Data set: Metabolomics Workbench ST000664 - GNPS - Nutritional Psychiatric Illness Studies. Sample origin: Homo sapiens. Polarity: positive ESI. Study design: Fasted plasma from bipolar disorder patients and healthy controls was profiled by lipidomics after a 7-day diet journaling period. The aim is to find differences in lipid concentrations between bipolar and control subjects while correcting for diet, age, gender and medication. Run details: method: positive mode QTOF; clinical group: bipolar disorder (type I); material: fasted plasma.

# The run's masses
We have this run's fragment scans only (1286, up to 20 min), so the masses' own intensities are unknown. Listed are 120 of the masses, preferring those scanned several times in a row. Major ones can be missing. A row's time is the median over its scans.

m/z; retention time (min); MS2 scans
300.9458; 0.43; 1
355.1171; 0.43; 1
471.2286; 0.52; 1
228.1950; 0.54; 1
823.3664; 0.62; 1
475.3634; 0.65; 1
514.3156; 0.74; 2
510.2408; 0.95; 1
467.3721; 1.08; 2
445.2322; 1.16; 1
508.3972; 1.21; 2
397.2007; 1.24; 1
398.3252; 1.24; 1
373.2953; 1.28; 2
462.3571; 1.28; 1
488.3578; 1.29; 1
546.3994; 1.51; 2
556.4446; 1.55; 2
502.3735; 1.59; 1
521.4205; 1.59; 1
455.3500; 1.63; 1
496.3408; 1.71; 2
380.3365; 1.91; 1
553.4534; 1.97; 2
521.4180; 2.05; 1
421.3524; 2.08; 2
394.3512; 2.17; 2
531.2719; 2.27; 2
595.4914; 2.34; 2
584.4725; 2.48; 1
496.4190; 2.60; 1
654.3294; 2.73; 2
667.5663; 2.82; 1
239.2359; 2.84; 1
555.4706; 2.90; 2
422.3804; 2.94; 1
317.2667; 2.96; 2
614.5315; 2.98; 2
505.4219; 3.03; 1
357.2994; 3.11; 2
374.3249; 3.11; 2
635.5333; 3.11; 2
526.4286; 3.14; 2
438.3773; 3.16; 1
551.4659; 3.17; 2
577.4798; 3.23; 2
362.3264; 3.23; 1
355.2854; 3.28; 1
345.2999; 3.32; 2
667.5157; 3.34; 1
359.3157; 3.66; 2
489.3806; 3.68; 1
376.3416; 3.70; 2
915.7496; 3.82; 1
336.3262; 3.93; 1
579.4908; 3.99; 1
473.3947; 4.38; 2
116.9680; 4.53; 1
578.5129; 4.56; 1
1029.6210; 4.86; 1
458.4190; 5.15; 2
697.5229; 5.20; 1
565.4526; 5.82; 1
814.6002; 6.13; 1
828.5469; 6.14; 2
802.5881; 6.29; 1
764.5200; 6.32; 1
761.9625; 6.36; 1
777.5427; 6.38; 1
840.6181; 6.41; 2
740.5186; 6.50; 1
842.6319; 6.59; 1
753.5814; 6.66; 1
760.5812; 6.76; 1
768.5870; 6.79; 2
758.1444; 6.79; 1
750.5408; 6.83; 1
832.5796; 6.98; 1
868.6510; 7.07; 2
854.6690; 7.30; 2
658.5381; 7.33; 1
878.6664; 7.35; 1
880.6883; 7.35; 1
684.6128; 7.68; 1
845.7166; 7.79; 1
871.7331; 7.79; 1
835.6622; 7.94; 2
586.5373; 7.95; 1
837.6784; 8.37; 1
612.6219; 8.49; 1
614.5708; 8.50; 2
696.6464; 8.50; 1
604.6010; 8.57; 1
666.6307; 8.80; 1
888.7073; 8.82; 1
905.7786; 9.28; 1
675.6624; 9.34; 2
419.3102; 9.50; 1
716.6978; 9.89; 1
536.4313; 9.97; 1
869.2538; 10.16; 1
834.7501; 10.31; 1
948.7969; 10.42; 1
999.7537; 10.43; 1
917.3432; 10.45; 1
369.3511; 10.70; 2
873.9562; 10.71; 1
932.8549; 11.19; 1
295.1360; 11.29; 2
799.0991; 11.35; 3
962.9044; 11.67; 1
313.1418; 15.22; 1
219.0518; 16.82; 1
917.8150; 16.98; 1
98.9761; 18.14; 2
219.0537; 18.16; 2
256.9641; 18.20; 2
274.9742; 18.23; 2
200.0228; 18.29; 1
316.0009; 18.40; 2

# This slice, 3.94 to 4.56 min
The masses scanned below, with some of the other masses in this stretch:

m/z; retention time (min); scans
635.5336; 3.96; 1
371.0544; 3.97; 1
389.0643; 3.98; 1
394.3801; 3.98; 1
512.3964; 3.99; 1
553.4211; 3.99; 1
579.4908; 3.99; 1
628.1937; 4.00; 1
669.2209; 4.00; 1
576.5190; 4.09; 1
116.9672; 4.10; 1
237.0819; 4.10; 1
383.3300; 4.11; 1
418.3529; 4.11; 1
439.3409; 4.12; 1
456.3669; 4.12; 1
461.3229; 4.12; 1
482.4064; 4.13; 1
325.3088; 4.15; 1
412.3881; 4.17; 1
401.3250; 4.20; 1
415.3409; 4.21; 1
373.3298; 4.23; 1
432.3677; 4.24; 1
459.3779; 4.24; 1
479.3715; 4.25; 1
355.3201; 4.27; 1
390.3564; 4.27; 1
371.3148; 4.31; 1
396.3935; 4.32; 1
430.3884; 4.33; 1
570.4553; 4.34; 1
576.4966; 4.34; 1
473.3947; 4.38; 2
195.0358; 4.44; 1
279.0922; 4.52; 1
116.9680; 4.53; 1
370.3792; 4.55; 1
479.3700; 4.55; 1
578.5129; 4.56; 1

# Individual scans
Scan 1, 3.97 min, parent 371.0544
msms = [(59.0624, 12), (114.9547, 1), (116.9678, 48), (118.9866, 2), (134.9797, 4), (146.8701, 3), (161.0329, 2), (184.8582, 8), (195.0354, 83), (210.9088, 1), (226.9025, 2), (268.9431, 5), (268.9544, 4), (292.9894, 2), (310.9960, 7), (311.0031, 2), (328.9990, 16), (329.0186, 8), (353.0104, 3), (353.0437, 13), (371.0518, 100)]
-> Likely metal adduct ion.

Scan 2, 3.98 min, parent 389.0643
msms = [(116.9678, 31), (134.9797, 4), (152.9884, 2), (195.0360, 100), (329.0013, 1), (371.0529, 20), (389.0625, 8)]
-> Possibly a dimer of the ion at 195.0360. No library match. No formula scored well.

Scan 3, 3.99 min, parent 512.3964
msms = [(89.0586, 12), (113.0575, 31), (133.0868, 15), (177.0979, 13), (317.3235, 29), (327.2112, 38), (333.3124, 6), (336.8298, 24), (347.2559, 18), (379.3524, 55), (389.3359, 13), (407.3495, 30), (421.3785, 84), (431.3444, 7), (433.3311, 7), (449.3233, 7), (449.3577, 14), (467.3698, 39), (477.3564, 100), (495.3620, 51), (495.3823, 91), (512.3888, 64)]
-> Best ion formula, uncertain: C29H54NO6+. This scan alone may not settle the call.

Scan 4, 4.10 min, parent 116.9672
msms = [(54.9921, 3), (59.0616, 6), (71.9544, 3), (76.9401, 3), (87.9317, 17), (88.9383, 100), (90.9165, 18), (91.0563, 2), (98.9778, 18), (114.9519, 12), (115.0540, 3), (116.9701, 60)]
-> Likely inorganic or metal-containing ion.

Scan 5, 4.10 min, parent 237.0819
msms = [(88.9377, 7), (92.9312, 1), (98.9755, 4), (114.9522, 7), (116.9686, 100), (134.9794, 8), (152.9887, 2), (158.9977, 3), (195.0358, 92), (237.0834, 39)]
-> Likely inorganic or metal-containing ion.

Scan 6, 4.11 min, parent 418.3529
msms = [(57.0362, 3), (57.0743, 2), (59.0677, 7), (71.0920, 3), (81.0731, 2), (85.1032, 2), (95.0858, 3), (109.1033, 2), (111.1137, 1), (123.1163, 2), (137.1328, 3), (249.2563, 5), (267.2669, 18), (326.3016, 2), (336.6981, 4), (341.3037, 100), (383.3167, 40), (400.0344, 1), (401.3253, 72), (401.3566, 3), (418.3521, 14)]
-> C23H48NO5+; most likely C23H44O5 as [M+NH4]+. No structure assigned. Class: Glycerolipids.
Assigned peaks:
- 418.3521 precursor
- 401.3253 C23H45O5+
- 383.3167 C23H43O4+
- 341.3037 C21H41O3+
- 267.2669 C18H35O+

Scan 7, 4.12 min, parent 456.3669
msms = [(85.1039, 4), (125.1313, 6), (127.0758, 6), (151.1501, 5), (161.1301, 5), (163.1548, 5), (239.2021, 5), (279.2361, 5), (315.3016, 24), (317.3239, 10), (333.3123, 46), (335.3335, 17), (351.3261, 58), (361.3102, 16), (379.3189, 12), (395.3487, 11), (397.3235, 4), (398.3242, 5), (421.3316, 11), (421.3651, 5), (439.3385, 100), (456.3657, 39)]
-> The ion is C26H50NO5+. This scan alone may not settle the call.

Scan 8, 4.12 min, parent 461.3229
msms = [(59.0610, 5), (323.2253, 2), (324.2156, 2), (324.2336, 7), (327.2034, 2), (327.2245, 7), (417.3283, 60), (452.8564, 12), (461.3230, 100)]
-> Best ion formula, uncertain: C26H46NaO5+. Another ion of the same compound would help confirm this.

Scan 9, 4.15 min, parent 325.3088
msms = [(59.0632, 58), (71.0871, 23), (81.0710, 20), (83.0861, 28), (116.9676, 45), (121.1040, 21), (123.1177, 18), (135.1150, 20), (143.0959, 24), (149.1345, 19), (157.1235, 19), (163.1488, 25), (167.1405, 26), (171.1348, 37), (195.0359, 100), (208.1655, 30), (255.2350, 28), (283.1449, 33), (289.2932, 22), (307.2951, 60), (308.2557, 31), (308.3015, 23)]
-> Best ion formula, uncertain: C21H41O2+.

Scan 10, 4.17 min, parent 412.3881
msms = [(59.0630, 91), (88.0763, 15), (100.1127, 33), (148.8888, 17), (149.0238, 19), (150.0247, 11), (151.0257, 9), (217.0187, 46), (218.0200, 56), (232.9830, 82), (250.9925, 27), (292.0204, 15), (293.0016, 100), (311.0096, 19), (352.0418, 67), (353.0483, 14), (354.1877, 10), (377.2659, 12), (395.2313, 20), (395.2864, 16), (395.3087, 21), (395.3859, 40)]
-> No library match. No formula scored well. Low-mass fragments fit 100.1127 C6H14N+, 88.0763 C4H10NO+.

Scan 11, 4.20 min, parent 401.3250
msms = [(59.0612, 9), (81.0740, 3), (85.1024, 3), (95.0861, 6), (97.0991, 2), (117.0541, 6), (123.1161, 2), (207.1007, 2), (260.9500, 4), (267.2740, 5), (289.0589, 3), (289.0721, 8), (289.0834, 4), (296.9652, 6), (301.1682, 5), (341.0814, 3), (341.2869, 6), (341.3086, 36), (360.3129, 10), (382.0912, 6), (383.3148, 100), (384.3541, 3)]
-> Comes out with scan 6, and together they fit one molecule, C23H44O5, as [M+NH4]+ there and [M+H]+ here. So this ion is probably C23H45O5+.
Assigned peaks:
- 383.3148 C23H43O4+
- 117.0541 C5H9O3+
- 95.0861 C7H11+

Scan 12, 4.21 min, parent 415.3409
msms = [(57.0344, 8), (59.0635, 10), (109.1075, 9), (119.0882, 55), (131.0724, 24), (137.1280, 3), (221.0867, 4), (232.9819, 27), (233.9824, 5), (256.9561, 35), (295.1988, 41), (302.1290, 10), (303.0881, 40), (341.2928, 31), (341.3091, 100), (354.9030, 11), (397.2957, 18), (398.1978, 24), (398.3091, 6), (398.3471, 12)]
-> Best ion formula, uncertain: C24H47O5+. Another ion of the same compound would help confirm this.

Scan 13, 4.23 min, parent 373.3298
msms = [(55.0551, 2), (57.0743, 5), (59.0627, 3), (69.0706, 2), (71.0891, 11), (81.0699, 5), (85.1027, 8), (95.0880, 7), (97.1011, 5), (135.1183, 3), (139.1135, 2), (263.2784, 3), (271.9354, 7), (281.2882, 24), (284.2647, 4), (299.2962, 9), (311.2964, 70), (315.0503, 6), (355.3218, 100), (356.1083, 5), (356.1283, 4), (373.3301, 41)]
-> C22H45O4+; most likely C22H44O4 as [M+H]+. No structure assigned.
Assigned peaks:
- 373.3301 precursor
- 355.3218 C22H43O3+
- 311.2964 C20H39O2+
- 299.2962 C19H39O2+
- 97.1011 C7H13+
- 81.0699 C6H9+

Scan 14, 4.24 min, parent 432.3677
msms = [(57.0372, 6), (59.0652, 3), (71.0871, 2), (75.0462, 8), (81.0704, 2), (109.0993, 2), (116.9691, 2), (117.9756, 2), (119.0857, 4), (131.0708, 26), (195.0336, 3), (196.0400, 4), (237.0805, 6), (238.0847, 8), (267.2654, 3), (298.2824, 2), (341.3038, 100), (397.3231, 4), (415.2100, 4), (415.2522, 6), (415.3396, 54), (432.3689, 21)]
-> Best ion formula, uncertain: C24H50NO5+.
Assigned peaks:
- 432.3689 precursor
- 341.3038 C21H41O3+
- 131.0708 C6H11O3+

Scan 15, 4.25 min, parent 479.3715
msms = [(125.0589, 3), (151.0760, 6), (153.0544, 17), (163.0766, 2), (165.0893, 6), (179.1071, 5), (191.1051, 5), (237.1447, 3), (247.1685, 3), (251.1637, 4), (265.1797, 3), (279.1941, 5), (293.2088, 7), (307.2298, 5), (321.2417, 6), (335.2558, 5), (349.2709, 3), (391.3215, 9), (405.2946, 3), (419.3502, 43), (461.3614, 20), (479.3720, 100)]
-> C29H51O5+; most likely C29H50O5 as [M+H]+. No structure assigned.
Assigned peaks:
- 479.3720 precursor
- 461.3614 C29H49O4+
- 419.3502 C27H47O3+
- 391.3215 C25H43O3+
- 321.2417 C20H33O3+
- 307.2298 C19H31O3+
- 279.1941 C17H27O3+
- 265.1797 C16H25O3+
- 251.1637 C15H23O3+
- 247.1685 C16H23O2+
- 179.1071 C11H15O2+
- 163.0766 C10H11O2+
- 153.0544 C8H9O3+
- 151.0760 C9H11O2+
- 125.0589 C7H9O2+

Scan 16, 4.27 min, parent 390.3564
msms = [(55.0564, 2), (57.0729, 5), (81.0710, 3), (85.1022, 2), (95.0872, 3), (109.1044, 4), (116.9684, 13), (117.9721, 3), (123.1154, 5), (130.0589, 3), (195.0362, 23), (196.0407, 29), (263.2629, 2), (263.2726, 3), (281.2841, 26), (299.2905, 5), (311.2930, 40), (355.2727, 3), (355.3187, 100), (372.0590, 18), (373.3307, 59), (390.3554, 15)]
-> Comes out with scan 13, and the two masses fit one molecule, C22H44O4, as [M+H]+ there and [M+NH4]+ here. That would make the ion C22H48NO4+.

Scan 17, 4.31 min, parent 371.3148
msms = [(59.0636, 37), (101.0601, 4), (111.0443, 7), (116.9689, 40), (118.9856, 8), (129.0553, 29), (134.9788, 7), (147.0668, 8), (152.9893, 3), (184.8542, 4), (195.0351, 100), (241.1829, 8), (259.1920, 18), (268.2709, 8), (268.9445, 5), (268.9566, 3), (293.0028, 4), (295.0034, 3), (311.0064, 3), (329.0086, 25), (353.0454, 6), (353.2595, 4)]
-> The ion is C22H43O4+. This scan alone may not settle the call. Some main peaks are unassigned, so the spectrum may be mixed.

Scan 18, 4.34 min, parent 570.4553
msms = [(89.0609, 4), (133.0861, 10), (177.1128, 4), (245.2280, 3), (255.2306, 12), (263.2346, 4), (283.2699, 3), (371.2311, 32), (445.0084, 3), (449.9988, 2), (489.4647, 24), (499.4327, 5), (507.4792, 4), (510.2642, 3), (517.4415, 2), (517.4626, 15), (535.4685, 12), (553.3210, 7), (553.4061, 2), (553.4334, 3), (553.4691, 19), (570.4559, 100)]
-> Best ion formula, uncertain: C29H64NO9+.

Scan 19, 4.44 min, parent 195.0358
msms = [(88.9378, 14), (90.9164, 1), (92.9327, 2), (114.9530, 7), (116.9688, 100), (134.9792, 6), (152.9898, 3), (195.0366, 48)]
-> Likely inorganic or metal-containing ion.

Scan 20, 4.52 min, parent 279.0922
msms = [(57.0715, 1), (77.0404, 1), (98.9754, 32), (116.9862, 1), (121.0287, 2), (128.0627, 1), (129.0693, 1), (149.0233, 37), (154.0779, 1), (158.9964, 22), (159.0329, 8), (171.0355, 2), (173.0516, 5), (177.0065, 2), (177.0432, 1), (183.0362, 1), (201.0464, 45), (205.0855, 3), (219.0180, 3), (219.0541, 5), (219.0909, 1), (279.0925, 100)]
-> Triphenylphosphine oxide, O=P(c1ccccc1)(c1ccccc1)c1ccccc1 or a close isomer (C18H15OP, [M+H]+).

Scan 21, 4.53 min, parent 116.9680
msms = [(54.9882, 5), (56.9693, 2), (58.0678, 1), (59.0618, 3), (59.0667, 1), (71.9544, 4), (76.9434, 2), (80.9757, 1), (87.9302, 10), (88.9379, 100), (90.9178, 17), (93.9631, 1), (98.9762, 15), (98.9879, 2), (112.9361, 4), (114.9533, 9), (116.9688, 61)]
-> Likely inorganic or metal-containing ion.

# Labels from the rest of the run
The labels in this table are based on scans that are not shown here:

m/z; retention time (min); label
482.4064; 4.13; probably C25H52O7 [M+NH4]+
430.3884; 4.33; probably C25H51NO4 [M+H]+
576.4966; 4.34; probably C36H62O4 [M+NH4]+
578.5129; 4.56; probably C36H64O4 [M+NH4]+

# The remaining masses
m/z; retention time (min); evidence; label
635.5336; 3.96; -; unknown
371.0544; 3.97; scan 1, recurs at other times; probably a metal adduct ion (perhaps background, or a peak's tail)
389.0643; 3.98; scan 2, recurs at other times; unknown (perhaps background, or a peak's tail)
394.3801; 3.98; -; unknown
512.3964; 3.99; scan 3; tentatively C29H54NO6+
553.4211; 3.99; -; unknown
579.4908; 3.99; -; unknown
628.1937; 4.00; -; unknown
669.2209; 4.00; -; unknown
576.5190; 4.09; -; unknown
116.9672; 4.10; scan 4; probably an inorganic or metal-containing ion
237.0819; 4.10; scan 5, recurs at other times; probably an inorganic or metal-containing ion (perhaps background, or a peak's tail)
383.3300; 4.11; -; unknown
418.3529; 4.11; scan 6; probably C23H44O5 [M+NH4]+
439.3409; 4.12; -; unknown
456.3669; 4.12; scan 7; probably C26H50NO5+
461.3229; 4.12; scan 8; tentatively C26H46NaO5+
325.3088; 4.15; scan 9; tentatively C21H41O2+
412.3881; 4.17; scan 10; unknown
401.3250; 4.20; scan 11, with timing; probably [M+H]+ of the molecule that gives 418.3529 (C23H44O5)
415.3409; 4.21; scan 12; tentatively C24H47O5+
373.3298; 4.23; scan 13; probably C22H44O4 [M+H]+
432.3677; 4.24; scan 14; tentatively C24H50NO5+
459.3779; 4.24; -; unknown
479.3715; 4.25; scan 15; probably C29H50O5 [M+H]+
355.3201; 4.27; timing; probably [M+H-H2O]+ of the molecule that gives 373.3298 (C22H44O4)
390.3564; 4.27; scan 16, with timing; probably [M+NH4]+ of the molecule that gives 373.3298 (C22H44O4)
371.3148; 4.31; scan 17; probably C22H43O4+ (the spectrum may be mixed)
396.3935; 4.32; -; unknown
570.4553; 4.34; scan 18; tentatively C29H64NO9+
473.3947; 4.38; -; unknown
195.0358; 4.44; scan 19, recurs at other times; probably an inorganic or metal-containing ion (perhaps background, or a peak's tail)
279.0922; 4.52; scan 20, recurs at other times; likely Triphenylphosphine oxide or an isomer, C18H15OP [M+H]+, usually a lab contaminant (perhaps background, or a peak's tail)
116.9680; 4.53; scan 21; probably an inorganic or metal-containing ion
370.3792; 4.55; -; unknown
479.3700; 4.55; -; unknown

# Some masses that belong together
- At 4.11 min, 2 masses probably come from one molecule, C23H44O5: 418.3529 [M+NH4]+ and 401.3250 [M+H]+.
- At 4.23 min, 3 masses probably come from one molecule, C22H44O4: 373.3298 [M+H]+, 390.3564 [M+NH4]+ and 355.3201 [M+H-H2O]+.